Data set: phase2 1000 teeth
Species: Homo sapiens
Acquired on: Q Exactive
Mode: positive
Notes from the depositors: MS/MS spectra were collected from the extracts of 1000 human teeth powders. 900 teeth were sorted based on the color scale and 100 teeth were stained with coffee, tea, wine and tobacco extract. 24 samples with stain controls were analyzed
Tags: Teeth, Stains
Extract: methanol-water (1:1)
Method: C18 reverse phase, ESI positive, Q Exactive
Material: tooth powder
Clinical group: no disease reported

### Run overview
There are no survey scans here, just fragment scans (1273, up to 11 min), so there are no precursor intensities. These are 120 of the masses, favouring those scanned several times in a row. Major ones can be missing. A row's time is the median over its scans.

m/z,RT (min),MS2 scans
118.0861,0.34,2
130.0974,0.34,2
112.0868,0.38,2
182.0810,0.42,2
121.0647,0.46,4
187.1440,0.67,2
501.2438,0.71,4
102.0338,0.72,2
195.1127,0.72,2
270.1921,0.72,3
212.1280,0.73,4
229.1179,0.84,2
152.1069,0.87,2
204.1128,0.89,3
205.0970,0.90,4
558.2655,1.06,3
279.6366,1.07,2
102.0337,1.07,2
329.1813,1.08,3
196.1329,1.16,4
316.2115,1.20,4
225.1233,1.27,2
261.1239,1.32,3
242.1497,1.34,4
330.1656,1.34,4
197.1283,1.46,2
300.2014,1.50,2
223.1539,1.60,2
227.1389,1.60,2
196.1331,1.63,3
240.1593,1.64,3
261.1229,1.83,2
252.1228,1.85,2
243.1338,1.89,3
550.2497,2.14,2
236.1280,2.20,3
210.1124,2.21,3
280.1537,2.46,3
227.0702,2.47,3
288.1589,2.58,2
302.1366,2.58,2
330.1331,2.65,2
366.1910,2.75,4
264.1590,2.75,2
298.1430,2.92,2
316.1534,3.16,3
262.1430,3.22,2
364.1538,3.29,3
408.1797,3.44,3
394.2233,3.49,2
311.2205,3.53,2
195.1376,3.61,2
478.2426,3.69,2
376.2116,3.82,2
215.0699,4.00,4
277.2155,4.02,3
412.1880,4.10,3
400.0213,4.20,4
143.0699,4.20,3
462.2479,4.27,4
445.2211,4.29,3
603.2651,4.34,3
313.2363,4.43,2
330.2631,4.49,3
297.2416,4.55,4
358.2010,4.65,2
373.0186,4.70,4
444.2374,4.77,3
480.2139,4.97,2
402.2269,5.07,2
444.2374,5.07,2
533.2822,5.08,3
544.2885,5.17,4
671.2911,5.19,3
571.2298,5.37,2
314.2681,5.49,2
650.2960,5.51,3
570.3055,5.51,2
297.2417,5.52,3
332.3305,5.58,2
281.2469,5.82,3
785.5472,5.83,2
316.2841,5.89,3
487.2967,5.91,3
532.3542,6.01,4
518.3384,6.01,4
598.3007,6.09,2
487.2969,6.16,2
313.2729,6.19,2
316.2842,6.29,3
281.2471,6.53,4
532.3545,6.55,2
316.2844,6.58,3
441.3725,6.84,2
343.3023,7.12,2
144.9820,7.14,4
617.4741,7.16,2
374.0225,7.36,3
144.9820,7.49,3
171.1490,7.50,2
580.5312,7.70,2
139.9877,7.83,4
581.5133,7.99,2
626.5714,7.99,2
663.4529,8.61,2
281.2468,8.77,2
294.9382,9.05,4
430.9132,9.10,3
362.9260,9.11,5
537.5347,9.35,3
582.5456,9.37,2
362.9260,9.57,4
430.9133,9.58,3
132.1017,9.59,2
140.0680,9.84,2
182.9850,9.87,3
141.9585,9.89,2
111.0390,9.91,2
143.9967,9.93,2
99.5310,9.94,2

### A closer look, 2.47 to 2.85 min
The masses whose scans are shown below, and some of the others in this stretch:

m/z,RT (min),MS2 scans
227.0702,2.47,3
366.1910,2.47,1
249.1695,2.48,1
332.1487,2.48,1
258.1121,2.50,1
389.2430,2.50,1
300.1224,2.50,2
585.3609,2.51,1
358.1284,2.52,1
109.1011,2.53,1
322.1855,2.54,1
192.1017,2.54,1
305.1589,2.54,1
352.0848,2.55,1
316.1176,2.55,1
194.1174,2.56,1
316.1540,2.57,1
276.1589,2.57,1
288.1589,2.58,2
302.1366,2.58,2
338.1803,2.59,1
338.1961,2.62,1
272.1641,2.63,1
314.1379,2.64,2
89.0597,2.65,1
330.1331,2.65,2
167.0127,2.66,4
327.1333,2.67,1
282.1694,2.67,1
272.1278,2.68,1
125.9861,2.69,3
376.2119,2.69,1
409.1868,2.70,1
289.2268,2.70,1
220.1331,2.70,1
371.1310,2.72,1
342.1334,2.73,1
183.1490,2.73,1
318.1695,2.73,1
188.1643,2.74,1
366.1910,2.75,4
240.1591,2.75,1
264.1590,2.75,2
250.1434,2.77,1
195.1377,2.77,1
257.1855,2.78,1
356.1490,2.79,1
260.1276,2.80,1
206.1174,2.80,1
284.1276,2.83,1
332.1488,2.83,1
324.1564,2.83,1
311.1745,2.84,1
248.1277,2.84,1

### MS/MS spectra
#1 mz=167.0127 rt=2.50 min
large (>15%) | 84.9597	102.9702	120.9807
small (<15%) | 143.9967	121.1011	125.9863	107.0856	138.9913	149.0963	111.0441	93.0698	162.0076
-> Reads as inorganic or metal-containing ion. (p = 0.80)

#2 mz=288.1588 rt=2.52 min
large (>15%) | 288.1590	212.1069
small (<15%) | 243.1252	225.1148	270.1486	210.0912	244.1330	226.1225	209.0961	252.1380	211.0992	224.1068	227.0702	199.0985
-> Ion C17H22NO3+, likely [M+H]+ of C17H21NO3; structure open. (p = 0.99).
Fragment ions: 209.0961 C15H13O+ | 210.0912 C14H12NO+ | 212.1069 C14H14NO+ (C3H8O2 lost) | 224.1068 C15H14NO+ | 225.1148 C15H15NO+• | 226.1225 C15H16NO+ (C2H6O2 lost) | 243.1252 C15H17NO2+• | 244.1330 C15H18NO2+ (C2H4O lost) | 252.1380 C17H18NO+ (2 H2O lost) | 270.1486 C17H20NO2+ (H2O lost) | 288.1590 C17H22NO3+ (precursor)

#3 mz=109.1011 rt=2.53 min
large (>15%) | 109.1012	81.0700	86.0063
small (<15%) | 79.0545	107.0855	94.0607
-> Composition C8H13+; not identified further. (p = 1.00).
Fragment ions: 79.0545 C6H7+ (C2H6 lost) | 81.0700 C6H9+ (C2H4 lost) | 109.1012 C8H13+ (precursor)

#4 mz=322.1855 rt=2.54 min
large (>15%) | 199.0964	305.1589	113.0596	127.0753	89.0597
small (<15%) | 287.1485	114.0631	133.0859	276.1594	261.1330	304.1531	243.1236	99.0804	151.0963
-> Ion C14H28NO7+, likely [M+NH4]+ of C14H24O7; structure open. (p = 0.92).
Fragment ions: 89.0597 C4H9O2+ | 113.0596 C6H9O2+ | 127.0753 C7H11O2+ | 133.0859 C6H13O3+ | 261.1330 C12H21O6+ (C2H7NO lost) | 287.1485 C14H23O6+ (H2O + NH3 lost) | 305.1589 C14H25O7+ (NH3 lost)

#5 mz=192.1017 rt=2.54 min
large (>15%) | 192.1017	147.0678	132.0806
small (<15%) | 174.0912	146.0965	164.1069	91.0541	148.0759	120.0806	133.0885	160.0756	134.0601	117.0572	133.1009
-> Composition C11H14NO2+; not identified further. (p = 0.98).
Fragment ions: 91.0541 C7H7+ | 117.0572 C8H7N+• | 120.0806 C8H10N+ (C3H4O2 lost) | 132.0806 C9H10N+ (C2H4O2 lost) | 133.1009 C10H13+ (CHNO2 lost) | 134.0601 C8H8NO+ (C3H6O lost) | 146.0965 C10H12N+ (CH2O2 lost) | 147.0678 C9H9NO+• | 148.0759 C9H10NO+ (C2H4O lost) | 160.0756 C10H10NO+ (CH4O lost) | 164.1069 C10H14NO+ (CO lost) | 174.0912 C11H12NO+ (H2O lost) | 192.1017 C11H14NO2+ (precursor)

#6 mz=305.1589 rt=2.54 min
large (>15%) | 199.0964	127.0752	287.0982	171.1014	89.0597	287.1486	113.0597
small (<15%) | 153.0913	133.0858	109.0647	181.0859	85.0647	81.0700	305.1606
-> Comes out with scan 4, and the two masses fit one molecule, C14H24O7, as [M+NH4]+ there and [M+H]+ here. The ion is then C14H25O7+.
Fragment ions: 81.0700 C6H9+ | 85.0647 C5H9O+ | 89.0597 C4H9O2+ | 109.0647 C7H9O+ | 113.0597 C6H9O2+ | 127.0752 C7H11O2+ | 133.0858 C6H13O3+ | 153.0913 C9H13O2+ | 171.1014 C9H15O3+ | 199.0964 C10H15O4+ | 287.1486 C14H23O6+ (H2O lost) | 305.1606 C14H25O7+ (precursor)

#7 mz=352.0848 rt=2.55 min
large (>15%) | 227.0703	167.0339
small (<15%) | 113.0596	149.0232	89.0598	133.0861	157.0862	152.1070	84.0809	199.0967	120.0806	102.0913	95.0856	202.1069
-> Tentative formulas, best first: C16H18NO6S+ 0.82. The first would be C16H17NO6S as [M+H]+. Under C16H18NO6S+: peaks explained: 227.0703 C14H11O3+, 167.0339 C8H7O4+, 149.0232 C8H5O3+, 113.0596 C6H9O2+.

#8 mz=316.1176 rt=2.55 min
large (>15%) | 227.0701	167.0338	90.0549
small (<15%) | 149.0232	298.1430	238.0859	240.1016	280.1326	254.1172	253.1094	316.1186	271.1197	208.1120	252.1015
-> Ion formula probably C17H18NO5+. Another ion of the same compound would help confirm this. (p = 0.72).
Fragment ions: 90.0549 C3H8NO2+ | 149.0232 C8H5O3+ | 167.0338 C8H7O4+ | 227.0701 C14H11O3+ (C3H7NO2 lost) | 238.0859 C15H12NO2+ (C2H6O3 lost) | 240.1016 C15H14NO2+ (C2H4O3 lost) | 316.1186 C17H18NO5+ (precursor)

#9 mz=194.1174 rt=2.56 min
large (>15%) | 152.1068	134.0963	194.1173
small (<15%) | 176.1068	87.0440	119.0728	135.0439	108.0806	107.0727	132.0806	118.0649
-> Ion C11H16NO2+, likely [M+H]+ of C11H15NO2; structure open. (p = 0.96).
Fragment ions: 87.0440 C4H7O2+ | 134.0963 C9H12N+ (C2H4O2 lost) | 152.1068 C9H14NO+ (C2H2O lost) | 176.1068 C11H14NO+ (H2O lost) | 194.1173 C11H16NO2+ (precursor)

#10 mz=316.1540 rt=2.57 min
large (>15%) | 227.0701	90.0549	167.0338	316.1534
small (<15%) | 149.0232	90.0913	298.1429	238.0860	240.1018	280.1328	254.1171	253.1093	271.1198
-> Ion C18H22NO4+, likely [M+H]+ of C18H21NO4; structure open. (p = 0.94). Likely class: Benzene and substituted derivatives.
Fragment ions: 90.0549 C3H8NO2+ | 90.0913 C4H12NO+ | 149.0232 C8H5O3+ | 167.0338 C8H7O4+ | 227.0701 C14H11O3+ (C4H11NO lost) | 298.1429 C18H20NO3+ (H2O lost) | 316.1534 C18H22NO4+ (precursor)

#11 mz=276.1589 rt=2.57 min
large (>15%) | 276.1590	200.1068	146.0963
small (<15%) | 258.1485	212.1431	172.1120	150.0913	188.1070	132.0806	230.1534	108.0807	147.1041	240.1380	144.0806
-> Ion C16H22NO3+, likely [M+H]+ of C16H21NO3; structure open. (p = 0.85).
Fragment ions: 108.0807 C7H10N+ | 132.0806 C9H10N+ | 144.0806 C10H10N+ | 146.0963 C10H12N+ | 150.0913 C9H12NO+ | 172.1120 C12H14N+ | 188.1070 C12H14NO+ (C4H8O2 lost) | 200.1068 C13H14NO+ (C3H8O2 lost) | 212.1431 C15H18N+ (CH2O2 + H2O lost) | 230.1534 C15H20NO+ (CH2O2 lost) | 240.1380 C16H18NO+ (2 H2O lost) | 258.1485 C16H20NO2+ (H2O lost) | 276.1590 C16H22NO3+ (precursor)

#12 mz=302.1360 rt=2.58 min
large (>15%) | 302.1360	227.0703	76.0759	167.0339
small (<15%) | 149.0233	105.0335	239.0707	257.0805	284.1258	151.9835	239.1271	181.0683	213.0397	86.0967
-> Ion C15H21NNaO4+, likely [M+Na]+ of C15H21NO4; structure open. Another ion of the same compound would help confirm this. (p = 0.85).
Fragment ions: 76.0759 C3H10NO+ | 105.0335 C7H5O+ | 149.0233 C8H5O3+ | 167.0339 C8H7O4+ | 284.1258 C15H19NNaO3+ (H2O lost) | 302.1360 C15H21NNaO4+ (precursor)

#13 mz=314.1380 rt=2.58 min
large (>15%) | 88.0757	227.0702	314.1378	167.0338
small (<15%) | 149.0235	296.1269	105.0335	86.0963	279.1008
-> Tentatively O=C(c1ccccc1)c1ccc(O)c(CN2CCOCC2)c1O (C18H19NO4, [M+H]+). (p = 0.67). Likely class: Benzene and substituted derivatives.
Fragment ions: 88.0757 C4H10NO+ | 149.0235 C8H5O3+ | 167.0338 C8H7O4+ | 227.0702 C14H11O3+ (C4H9NO lost) | 314.1378 C18H20NO4+ (precursor)
Chance of each structure for C18H19NO4 [M+H]+: O=C(c1ccccc1)c1ccc(O)c(CN2CCOCC2)c1O 67% | O=C(c1ccccc1)c1ccc(O)c(CC2COCCN2)c1O 6% | something else 27%

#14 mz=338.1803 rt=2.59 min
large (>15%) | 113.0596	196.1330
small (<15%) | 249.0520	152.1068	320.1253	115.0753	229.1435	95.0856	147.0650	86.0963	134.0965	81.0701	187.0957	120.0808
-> Composition C14H28NO8+; not identified further. A better scan would help confirm this. (p = 0.94).
Fragment ions: 81.0701 C6H9+ | 95.0856 C7H11+ | 113.0596 C6H9O2+ | 115.0753 C6H11O2+ | 147.0650 C6H11O4+ | 152.1068 C9H14NO+ | 196.1330 C11H18NO2+ | 229.1435 C12H21O4+

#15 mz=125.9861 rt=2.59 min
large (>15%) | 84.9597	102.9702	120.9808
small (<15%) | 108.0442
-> Probably not a sample metabolite as such: calcium adduct ion, CaC3H4NO2+. (p = 0.65)

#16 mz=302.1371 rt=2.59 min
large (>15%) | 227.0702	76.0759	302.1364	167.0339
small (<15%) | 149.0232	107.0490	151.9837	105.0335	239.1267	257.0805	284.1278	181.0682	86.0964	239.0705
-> Tentative formulas, best first: C17H20NO4+ 0.87. The first would be C17H19NO4 as [M+H]+. Under C17H20NO4+: fragment formulas: 257.0805 C15H13O4+, 227.0702 C14H11O3+, 167.0339 C8H7O4+, 149.0232 C8H5O3+, 107.0490 C7H7O+, 105.0335 C7H5O+, 76.0759 C3H10NO+.

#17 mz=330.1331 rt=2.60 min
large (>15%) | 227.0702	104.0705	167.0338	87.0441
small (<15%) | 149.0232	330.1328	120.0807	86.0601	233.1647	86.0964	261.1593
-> Ion C18H20NO5+, likely [M+H]+ of C18H19NO5; structure open. (p = 0.81). Likely class: Benzene and substituted derivatives.
Fragment ions: 86.0601 C4H8NO+ | 86.0964 C5H12N+ | 87.0441 C4H7O2+ | 104.0705 C4H10NO2+ | 120.0807 C8H10N+ | 149.0232 C8H5O3+ | 167.0338 C8H7O4+ | 227.0702 C14H11O3+ | 330.1328 C18H20NO5+ (precursor)

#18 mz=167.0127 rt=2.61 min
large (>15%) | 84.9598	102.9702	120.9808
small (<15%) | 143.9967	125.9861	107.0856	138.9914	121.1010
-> Reads as inorganic or metal-containing ion. (p = 0.80)

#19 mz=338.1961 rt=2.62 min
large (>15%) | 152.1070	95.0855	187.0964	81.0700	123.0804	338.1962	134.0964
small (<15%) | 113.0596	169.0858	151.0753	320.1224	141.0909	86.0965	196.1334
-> Ion formula probably C18H28NO5+. (p = 0.77).
Fragment ions: 81.0700 C6H9+ | 95.0855 C7H11+ | 113.0596 C6H9O2+ | 123.0804 C8H11O+ | 134.0964 C9H12N+ | 141.0909 C8H13O2+ | 151.0753 C9H11O2+ | 152.1070 C9H14NO+ | 169.0858 C9H13O3+ | 187.0964 C9H15O4+ | 338.1962 C18H28NO5+ (precursor)

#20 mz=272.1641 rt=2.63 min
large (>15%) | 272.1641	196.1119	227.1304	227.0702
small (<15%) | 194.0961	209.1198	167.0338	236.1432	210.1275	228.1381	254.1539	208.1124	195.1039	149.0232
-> Ion C17H22NO2+, likely [M+H]+ of C17H21NO2; structure open. (p = 0.98).
Fragment ions: 194.0961 C14H12N+ | 196.1119 C14H14N+ (C3H8O2 lost) | 208.1124 C15H14N+ | 209.1198 C15H15N+• | 210.1275 C15H16N+ (C2H6O2 lost) | 227.1304 C15H17NO+• | 228.1381 C15H18NO+ (C2H4O lost) | 236.1432 C17H18N+ (2 H2O lost) | 254.1539 C17H20NO+ (H2O lost) | 272.1641 C17H22NO2+ (precursor)

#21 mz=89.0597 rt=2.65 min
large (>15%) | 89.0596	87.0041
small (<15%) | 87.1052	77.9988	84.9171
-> Ion formula probably C4H9O2+.

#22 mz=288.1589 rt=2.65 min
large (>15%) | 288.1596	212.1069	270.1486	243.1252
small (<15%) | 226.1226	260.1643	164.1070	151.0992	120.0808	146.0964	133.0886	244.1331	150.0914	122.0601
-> Ion C17H22NO3+, likely [M+H]+ of C17H21NO3; structure open. (p = 0.99). Likely class: Benzene and substituted derivatives.
Fragment ions: 120.0808 C8H10N+ | 122.0601 C7H8NO+ | 146.0964 C10H12N+ | 150.0914 C9H12NO+ | 151.0992 C9H13NO+• | 164.1070 C10H14NO+ | 212.1069 C14H14NO+ (C3H8O2 lost) | 226.1226 C15H16NO+ (C2H6O2 lost) | 243.1252 C15H17NO2+• | 244.1331 C15H18NO2+ (C2H4O lost) | 260.1643 C16H22NO2+ (CO lost) | 270.1486 C17H20NO2+ (H2O lost) | 288.1596 C17H22NO3+ (precursor)

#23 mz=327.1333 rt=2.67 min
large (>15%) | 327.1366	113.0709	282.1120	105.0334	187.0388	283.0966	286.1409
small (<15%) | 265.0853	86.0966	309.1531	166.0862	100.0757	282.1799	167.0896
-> Tentative formulas, best first: C18H19N2O4+ 0.82. The first would be C18H18N2O4 as [M+H]+. Under C18H19N2O4+: fragment formulas: 283.0966 C17H15O4+, 282.1120 C17H16NO3+, 265.0853 C17H13O3+, 187.0388 C11H7O3+, 166.0862 C9H12NO2+, 113.0709 C5H9N2O+, 105.0334 C7H5O+, 100.0757 C5H10NO+, 86.0966 C5H12N+. Precursor loses CH3NO to 282.1120.

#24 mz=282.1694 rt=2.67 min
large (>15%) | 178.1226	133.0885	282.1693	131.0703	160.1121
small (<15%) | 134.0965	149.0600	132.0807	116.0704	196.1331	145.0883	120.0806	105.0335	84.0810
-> Composition C15H24NO4+; not identified further. (p = 1.00).
Fragment ions: 131.0703 C6H11O3+ | 132.0807 C9H10N+ | 134.0965 C9H12N+ | 149.0600 C9H9O2+ | 160.1121 C11H14N+ | 178.1226 C11H16NO+ | 282.1693 C15H24NO4+ (precursor)

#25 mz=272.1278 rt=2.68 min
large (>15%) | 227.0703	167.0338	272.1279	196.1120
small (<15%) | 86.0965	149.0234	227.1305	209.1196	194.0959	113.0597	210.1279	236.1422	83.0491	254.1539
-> Ion formula probably C16H18NO3+. (p = 0.87).
Fragment ions: 86.0965 C5H12N+ | 113.0597 C6H9O2+ | 149.0234 C8H5O3+ | 194.0959 C14H12N+ (C2H6O3 lost) | 196.1120 C14H14N+ (C2H4O3 lost) | 210.1279 C15H16N+ (CH2O3 lost) | 227.0703 C14H11O3+ (C2H7N lost) | 272.1279 C16H18NO3+ (precursor)
Chance of each structure for C16H17NO3 [M+H]+: CN(C)Cc1c(O)ccc(C(=O)c2ccccc2)c1O 26% | CN(C)Cc1cc(C(=O)c2ccccc2)c(O)cc1O 18% | something else 56%

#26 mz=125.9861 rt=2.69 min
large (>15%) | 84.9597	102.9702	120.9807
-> Probably not a sample metabolite as such: calcium adduct ion, CaC3H4NO2+. (p = 0.65)

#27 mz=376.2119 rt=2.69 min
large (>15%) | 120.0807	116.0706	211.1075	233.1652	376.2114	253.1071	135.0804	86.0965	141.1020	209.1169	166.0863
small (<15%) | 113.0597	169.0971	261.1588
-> [M+H]+ of C21H29NO5, probably CC(C)(c1ccc(OCC(O)CN)cc1)c1ccc(OCC(O)CO)cc1. (p = 0.73). Likely class: Benzene and substituted derivatives. A better scan would help confirm this.
Fragment ions: 86.0965 C5H12N+ | 113.0597 C6H9O2+ | 116.0706 C5H10NO2+ | 120.0807 C8H10N+ | 135.0804 C9H11O+ | 166.0863 C9H12NO2+ | 209.1169 C12H17O3+ | 253.1071 C13H17O5+ | 376.2114 C21H30NO5+ (precursor)
Chance of each structure for C21H29NO5 [M+H]+: CC(C)(c1ccc(OCC(O)CN)cc1)c1ccc(OCC(O)CO)cc1 73% | something else 27%

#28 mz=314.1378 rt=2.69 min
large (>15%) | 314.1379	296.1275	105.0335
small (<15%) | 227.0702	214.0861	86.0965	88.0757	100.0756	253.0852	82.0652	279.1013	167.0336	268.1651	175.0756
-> Composition C18H20NO4+; not identified further. (p = 0.99). Likely class: Benzene and substituted derivatives.
Fragment ions: 82.0652 C5H8N+ | 86.0965 C5H12N+ | 88.0757 C4H10NO+ | 100.0756 C5H10NO+ | 105.0335 C7H5O+ | 167.0336 C8H7O4+ | 175.0756 C11H11O2+ | 214.0861 C13H12NO2+ | 227.0702 C14H11O3+ (C4H9NO lost) | 253.0852 C16H13O3+ (C2H7NO lost) | 279.1013 C18H15O3+ (H2O + NH3 lost) | 296.1275 C18H18NO3+ (H2O lost) | 314.1379 C18H20NO4+ (precursor)

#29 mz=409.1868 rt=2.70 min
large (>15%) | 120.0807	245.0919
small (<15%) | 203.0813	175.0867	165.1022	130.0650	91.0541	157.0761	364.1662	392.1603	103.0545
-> Ion C22H25N4O4+, likely [M+H]+ of C22H24N4O4; structure open. (p = 0.99). Likely class: Carboxylic acids and derivatives.
Fragment ions: 120.0807 C8H10N+ | 175.0867 C10H11N2O+ | 203.0813 C11H11N2O2+ | 245.0919 C13H13N2O3+
Chance of each structure for C22H24N4O4 [M+H]+: NC(=O)C(Cc1ccccc1)NC(=O)CC1NC(=O)C(Cc2ccccc2)NC1=O 50% | something else 50%

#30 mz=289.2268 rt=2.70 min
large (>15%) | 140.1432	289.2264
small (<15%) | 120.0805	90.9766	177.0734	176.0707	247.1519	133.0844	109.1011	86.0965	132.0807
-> C18H28N2O, seen as [M+H]+; assigned to Bupivacaine, CCCCN1CCCCC1C(=O)Nc1c(C)cccc1C. (p = 0.96). Likely class: Carboxylic acids and derivatives.
Fragment ions: 140.1432 C9H18N+ | 289.2264 C18H29N2O+ (precursor)
Chance of each structure for C18H28N2O [M+H]+: Bupivacaine, CCCCN1CCCCC1C(=O)Nc1c(C)cccc1C 96% | something else 4%

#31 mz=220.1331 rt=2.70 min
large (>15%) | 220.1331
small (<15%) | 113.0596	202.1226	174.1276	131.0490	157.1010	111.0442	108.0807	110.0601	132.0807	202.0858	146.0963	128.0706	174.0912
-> Ion C13H18NO2+, likely [M+H]+ of C13H17NO2; structure open. (p = 0.89).
Fragment ions: 108.0807 C7H10N+ | 110.0601 C6H8NO+ | 111.0442 C6H7O2+ | 113.0596 C6H9O2+ | 128.0706 C6H10NO2+ (C7H8 lost) | 131.0490 C9H7O+ (C4H11NO lost) | 132.0807 C9H10N+ (C4H8O2 lost) | 146.0963 C10H12N+ (C3H6O2 lost) | 157.1010 C12H13+ (CH5NO2 lost) | 174.0912 C11H12NO+ (C2H6O lost) | 174.1276 C12H16N+ (CH2O2 lost) | 202.1226 C13H16NO+ (H2O lost) | 220.1331 C13H18NO2+ (precursor)

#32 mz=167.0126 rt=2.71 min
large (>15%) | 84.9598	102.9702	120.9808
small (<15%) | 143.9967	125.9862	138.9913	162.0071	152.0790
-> Reads as inorganic or metal-containing ion. (p = 0.80)

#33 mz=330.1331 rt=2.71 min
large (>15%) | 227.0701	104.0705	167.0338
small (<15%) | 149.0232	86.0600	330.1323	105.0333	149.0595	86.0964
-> Ion C18H20NO5+, likely [M+H]+ of C18H19NO5; structure open. (p = 0.81). Likely class: Benzene and substituted derivatives.
Fragment ions: 86.0600 C4H8NO+ | 104.0705 C4H10NO2+ | 149.0232 C8H5O3+ | 167.0338 C8H7O4+ | 227.0701 C14H11O3+ | 330.1323 C18H20NO5+ (precursor)

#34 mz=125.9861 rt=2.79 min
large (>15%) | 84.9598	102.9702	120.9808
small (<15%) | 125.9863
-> Probably not a sample metabolite as such: calcium adduct ion, CaC3H4NO2+. (p = 0.65)

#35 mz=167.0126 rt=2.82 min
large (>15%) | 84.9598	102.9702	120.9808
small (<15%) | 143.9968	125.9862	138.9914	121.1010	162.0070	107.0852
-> Reads as inorganic or metal-containing ion. (p = 0.80)

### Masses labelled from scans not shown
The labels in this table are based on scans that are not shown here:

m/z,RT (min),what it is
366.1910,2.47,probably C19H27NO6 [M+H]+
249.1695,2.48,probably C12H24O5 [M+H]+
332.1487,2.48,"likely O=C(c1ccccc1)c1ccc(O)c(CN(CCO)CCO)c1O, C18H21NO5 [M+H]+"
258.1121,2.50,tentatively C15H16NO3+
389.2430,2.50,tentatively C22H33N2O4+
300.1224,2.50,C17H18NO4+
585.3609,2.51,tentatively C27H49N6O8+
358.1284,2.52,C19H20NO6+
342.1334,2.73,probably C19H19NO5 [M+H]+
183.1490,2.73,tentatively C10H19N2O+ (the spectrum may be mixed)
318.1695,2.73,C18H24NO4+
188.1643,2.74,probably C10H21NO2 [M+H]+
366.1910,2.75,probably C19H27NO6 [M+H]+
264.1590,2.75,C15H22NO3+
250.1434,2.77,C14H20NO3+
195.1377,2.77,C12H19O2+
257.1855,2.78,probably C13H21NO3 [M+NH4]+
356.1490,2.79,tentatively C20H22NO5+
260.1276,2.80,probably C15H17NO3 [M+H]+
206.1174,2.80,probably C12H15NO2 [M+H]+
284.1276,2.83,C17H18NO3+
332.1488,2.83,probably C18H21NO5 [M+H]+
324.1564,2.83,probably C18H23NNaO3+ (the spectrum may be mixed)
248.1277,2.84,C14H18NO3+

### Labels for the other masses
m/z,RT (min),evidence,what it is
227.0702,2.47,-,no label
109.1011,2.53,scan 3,C8H13+
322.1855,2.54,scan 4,probably C14H24O7 [M+NH4]+
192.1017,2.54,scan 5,C11H14NO2+
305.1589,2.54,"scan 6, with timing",probably [M+H]+ of the molecule that gives 322.1855 (C14H24O7)
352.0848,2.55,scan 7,no label
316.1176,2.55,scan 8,tentatively C17H18NO5+
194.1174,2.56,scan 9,probably C11H15NO2 [M+H]+
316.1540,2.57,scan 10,probably C18H21NO4 [M+H]+
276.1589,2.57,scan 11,probably C16H21NO3 [M+H]+
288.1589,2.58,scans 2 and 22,probably C17H21NO3 [M+H]+
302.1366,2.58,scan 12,probably C15H21NO4 [M+Na]+
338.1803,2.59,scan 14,probably C14H28NO8+
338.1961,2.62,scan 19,tentatively C18H28NO5+
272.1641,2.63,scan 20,probably C17H21NO2 [M+H]+
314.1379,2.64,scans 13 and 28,"tentatively O=C(c1ccccc1)c1ccc(O)c(CN2CCOCC2)c1O, C18H19NO4 [M+H]+"
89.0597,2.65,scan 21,tentatively C4H9O2+
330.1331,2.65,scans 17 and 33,probably C18H19NO5 [M+H]+
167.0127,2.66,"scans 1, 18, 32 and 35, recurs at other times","probably an inorganic or metal-containing ion (perhaps background, or a peak's tail)"
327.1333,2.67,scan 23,no label
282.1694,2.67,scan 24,C15H24NO4+
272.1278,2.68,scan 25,tentatively C16H18NO3+
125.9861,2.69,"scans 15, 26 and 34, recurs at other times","probably a calcium adduct ion (perhaps background, or a peak's tail)"
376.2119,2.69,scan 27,"likely CC(C)(c1ccc(OCC(O)CN)cc1)c1ccc(OCC(O)CO)cc1, C21H29NO5 [M+H]+, usually a lab contaminant"
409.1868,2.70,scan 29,probably C22H24N4O4 [M+H]+
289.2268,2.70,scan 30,"Bupivacaine, C18H28N2O [M+H]+"
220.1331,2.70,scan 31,probably C13H17NO2 [M+H]+
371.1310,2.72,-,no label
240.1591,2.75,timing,probably [M+H]+ of the molecule that gives 257.1855 (C13H21NO3)
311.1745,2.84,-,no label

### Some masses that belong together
- At 2.54 min, 2 masses probably come from one molecule, C14H24O7: 322.1855 [M+NH4]+ and 305.1589 [M+H]+.
- At 2.78 min, 2 masses probably come from one molecule, C13H21NO3: 257.1855 [M+NH4]+ and 240.1591 [M+H]+.